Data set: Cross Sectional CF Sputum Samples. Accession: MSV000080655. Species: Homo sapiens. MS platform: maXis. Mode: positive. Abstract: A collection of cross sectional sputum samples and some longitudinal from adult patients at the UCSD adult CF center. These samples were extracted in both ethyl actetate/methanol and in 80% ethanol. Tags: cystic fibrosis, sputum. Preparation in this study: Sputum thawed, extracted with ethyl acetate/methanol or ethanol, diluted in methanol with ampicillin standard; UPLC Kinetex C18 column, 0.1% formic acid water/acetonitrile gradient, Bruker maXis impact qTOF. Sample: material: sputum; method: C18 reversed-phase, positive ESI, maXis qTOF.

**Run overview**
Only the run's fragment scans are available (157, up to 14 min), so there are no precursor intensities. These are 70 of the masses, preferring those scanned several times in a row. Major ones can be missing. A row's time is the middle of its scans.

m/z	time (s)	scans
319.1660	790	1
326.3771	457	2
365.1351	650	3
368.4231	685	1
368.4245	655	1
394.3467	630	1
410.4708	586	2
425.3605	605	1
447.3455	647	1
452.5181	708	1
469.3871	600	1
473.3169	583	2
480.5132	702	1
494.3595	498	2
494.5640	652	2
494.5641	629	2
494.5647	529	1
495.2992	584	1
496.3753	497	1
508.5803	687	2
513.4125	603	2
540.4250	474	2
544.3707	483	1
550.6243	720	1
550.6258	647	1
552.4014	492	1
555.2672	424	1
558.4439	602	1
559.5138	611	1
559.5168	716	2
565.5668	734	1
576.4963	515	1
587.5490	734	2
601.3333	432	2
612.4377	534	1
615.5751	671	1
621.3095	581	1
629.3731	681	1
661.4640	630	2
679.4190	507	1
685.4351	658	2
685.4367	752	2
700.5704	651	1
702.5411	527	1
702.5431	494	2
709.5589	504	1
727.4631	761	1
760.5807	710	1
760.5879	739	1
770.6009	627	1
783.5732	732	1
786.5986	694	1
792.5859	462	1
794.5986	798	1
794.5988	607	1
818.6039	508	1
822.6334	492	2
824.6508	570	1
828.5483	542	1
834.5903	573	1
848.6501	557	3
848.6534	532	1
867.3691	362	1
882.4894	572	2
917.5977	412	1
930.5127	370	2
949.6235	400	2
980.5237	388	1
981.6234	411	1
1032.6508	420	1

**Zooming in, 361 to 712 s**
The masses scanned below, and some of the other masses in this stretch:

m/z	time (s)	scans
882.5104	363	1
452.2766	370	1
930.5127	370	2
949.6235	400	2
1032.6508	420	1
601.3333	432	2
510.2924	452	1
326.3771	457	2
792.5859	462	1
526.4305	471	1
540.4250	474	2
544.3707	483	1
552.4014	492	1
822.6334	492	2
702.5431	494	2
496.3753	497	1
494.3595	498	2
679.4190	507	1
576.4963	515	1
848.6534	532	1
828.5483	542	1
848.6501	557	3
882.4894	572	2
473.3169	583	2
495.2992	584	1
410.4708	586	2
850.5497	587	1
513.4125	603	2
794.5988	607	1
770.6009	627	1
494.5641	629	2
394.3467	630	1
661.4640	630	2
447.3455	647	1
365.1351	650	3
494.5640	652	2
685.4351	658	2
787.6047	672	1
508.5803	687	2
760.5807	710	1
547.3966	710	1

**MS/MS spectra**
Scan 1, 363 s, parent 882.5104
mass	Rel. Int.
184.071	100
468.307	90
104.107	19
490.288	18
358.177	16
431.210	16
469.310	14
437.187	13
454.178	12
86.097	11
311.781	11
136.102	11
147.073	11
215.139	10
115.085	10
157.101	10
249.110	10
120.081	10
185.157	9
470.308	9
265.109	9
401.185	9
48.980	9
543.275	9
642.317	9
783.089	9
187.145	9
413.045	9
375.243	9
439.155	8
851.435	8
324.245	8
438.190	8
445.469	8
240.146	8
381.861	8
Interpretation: Tentative composition C46H77NO13P+.

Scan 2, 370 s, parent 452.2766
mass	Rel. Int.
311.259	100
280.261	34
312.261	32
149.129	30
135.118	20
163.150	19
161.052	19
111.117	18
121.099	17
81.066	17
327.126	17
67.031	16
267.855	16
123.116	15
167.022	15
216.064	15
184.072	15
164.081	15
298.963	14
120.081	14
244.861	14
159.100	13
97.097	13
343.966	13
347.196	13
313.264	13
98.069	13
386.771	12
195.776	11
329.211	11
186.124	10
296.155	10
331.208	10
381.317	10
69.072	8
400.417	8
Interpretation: Tentative composition C21H43NO7P+.

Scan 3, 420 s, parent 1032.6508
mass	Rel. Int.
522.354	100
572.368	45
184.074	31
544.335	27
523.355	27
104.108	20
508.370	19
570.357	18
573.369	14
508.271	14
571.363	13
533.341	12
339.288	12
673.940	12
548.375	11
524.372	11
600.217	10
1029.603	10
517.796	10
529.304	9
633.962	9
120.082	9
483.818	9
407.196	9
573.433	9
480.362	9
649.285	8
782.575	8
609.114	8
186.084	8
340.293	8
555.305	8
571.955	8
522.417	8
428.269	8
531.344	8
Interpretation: Small ions: 120.082 C8H10N+, 104.108 C5H14NO+.

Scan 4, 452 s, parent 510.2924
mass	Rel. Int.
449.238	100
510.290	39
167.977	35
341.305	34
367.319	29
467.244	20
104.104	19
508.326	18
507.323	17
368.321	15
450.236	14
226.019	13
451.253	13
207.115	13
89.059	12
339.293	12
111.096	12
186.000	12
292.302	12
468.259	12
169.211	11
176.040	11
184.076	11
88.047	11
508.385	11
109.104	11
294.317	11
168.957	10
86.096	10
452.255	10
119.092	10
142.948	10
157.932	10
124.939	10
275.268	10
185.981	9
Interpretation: Small ions: 89.059 C4H9O2+, 86.096 C5H12N+.

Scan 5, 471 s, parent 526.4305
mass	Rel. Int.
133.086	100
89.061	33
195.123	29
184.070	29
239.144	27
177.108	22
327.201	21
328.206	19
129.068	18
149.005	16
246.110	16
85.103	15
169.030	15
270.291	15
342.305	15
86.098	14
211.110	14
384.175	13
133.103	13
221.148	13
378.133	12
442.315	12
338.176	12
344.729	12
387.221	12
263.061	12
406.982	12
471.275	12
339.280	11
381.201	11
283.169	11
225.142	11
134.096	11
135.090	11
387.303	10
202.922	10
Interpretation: Tentative composition C27H60NO8+. The call may need more than this one scan.

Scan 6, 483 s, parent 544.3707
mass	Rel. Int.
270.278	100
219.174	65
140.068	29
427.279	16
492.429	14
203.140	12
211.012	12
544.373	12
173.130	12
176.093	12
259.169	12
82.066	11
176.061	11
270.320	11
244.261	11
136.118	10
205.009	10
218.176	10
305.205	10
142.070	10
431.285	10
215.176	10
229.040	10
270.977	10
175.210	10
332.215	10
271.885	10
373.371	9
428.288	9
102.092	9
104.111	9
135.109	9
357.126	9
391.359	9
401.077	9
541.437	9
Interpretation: Small ions: 102.092 C5H12NO+, 82.066 C5H8N+.

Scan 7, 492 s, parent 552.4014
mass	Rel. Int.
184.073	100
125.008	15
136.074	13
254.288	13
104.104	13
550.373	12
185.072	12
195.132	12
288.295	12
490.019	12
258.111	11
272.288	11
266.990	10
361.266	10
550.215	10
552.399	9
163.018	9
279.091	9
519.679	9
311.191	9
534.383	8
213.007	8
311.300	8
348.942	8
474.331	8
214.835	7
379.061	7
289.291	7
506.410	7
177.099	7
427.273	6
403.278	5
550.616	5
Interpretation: A weak lead: LPC 20:0 or its isomer PC O-20:0, C28H58NO7P, [M+H]+.
Annotated peaks: m/z 552.399 C28H59NO7P+ (precursor); m/z 474.331 C25H49NO5P+

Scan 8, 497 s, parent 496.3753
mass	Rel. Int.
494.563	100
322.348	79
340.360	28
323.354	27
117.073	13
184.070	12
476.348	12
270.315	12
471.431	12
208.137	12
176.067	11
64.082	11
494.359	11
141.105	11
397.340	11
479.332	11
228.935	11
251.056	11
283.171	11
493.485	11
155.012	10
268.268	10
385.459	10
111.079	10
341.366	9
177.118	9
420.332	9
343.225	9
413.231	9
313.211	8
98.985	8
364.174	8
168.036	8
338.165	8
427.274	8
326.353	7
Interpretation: Tentative composition C25H55NO6P+. The call may need more than this one scan.

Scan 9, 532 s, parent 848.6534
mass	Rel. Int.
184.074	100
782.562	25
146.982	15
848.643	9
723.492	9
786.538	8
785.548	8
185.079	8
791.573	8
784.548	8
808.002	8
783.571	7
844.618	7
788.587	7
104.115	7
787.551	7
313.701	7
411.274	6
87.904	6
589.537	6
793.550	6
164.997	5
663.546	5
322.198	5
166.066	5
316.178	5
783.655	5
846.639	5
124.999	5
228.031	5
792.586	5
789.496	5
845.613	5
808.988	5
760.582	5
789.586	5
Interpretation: Probably PC O-42:6, C50H90NO7P, as [M+H]+.
Annotated peaks: m/z 792.586 C46H83NO7P+; m/z 760.582 C49H79NO3P+; m/z 663.546 C41H76O4P+; m/z 166.066 C12H8N+

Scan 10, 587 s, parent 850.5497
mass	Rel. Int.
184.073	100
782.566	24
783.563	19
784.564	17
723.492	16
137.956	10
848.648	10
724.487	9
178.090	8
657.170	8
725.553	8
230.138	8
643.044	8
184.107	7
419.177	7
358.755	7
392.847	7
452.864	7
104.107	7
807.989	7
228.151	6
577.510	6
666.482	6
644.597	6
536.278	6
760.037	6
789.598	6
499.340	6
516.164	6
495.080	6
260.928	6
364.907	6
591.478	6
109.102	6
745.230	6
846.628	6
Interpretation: Small ions: 109.102 C8H13+, 104.107 C5H14NO+.

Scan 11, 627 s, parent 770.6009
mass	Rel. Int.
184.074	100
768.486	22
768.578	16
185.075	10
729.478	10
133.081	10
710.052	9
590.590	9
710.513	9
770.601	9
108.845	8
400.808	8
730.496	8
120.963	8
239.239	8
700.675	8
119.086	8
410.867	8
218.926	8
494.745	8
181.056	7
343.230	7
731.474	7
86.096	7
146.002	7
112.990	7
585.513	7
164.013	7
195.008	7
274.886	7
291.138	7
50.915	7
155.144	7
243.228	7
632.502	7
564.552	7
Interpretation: A weak lead: PC O-36:3, C44H84NO7P, [M+H]+.
Annotated peaks: m/z 770.601 C44H85NO7P+ (precursor); m/z 632.502 C35H71NO6P+; m/z 590.590 C39H76NO2+; m/z 291.138 C20H19O2+; m/z 155.144 C10H19O+; m/z 119.086 C9H11+; m/z 86.096 C5H12N+

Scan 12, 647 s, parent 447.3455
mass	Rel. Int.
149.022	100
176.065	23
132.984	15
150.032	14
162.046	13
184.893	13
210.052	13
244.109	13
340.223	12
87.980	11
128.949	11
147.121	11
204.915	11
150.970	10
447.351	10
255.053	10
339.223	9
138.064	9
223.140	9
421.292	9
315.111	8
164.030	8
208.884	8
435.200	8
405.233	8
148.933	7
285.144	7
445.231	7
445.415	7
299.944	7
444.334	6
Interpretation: Tentative composition C28H47O4+.

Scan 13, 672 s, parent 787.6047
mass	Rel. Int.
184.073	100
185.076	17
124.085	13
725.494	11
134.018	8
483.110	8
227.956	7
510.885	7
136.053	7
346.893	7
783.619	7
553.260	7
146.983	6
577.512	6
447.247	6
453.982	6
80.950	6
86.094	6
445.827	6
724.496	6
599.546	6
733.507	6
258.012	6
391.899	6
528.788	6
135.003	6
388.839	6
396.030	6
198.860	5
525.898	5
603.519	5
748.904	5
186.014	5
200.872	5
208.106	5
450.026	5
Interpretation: Tentative composition C44H85NO8P+. What was isolated is the M+1 isotope of that ion.

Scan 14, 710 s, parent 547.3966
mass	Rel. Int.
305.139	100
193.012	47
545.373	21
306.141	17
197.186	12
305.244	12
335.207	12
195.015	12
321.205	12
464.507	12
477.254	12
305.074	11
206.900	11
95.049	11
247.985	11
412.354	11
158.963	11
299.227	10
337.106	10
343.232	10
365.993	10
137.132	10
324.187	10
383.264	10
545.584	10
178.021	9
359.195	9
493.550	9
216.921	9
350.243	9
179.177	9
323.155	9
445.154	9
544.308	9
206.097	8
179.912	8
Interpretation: Tentative composition C33H55O6+.
Ranked candidates for C33H54O6 [M+H]+: Tris(2-ethylhexyl)trimellitate, CCCCC(CC)COC(=O)c1ccc(C(=O)OCC(CC)CCCC)c(C(=O)OCC(CC)CCCC)c1 (0.21); trioctyl benzene-1,2,4-tricarboxylate, CCCCCCCCOC(=O)c1ccc(C(=O)OCCCCCCCC)c(C(=O)OCCCCCCCC)c1 (0.15); tris(6-methylheptyl) benzene-1,2,4-tricarboxylate, CC(C)CCCCCOC(=O)c1ccc(C(=O)OCCCCCC(C)C)c(C(=O)OCCCCCC(C)C)c1 (0.05); none of these (0.59)
Annotated peaks: m/z 321.205 C19H29O4+; m/z 305.139 C17H21O5+; m/z 193.012 C9H5O5+; m/z 137.132 C10H17+; m/z 95.049 C6H7O+

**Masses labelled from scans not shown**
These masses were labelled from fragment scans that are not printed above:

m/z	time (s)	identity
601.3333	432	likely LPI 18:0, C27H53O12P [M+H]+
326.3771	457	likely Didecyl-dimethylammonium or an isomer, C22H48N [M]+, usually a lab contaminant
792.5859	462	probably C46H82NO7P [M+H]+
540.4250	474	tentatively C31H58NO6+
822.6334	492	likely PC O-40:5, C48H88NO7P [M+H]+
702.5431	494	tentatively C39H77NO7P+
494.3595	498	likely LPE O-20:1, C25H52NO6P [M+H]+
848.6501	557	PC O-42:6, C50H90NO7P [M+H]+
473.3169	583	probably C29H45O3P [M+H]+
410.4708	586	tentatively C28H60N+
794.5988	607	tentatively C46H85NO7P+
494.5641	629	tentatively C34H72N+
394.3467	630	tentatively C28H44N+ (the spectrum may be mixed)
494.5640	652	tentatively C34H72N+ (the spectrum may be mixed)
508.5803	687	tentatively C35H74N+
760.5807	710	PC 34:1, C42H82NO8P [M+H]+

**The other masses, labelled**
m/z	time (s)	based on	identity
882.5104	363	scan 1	tentatively C46H77NO13P+
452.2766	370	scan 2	tentatively C21H43NO7P+
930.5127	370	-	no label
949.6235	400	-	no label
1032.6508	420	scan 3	no label
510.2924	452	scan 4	no label
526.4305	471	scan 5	tentatively C27H60NO8+
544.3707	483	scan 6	no label
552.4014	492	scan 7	tentatively LPC 20:0 or its isomer PC O-20:0, C28H58NO7P [M+H]+
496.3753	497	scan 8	tentatively C25H55NO6P+
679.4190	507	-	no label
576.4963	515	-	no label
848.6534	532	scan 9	likely PC O-42:6, C50H90NO7P [M+H]+
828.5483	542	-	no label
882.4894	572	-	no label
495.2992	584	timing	probably [M+Na]+ of the molecule that gives 473.3169 (C29H45O3P)
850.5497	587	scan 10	no label
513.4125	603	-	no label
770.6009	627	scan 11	tentatively PC O-36:3, C44H84NO7P [M+H]+
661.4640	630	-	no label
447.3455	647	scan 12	tentatively C28H47O4+
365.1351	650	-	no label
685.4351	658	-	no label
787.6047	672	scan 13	perhaps an isotope peak of C44H85NO8P+
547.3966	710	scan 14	tentatively C33H55O6+

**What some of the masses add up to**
- At 583 s, 2 masses probably come from one molecule, C29H45O3P: 473.3169 [M+H]+ and 495.2992 [M+Na]+.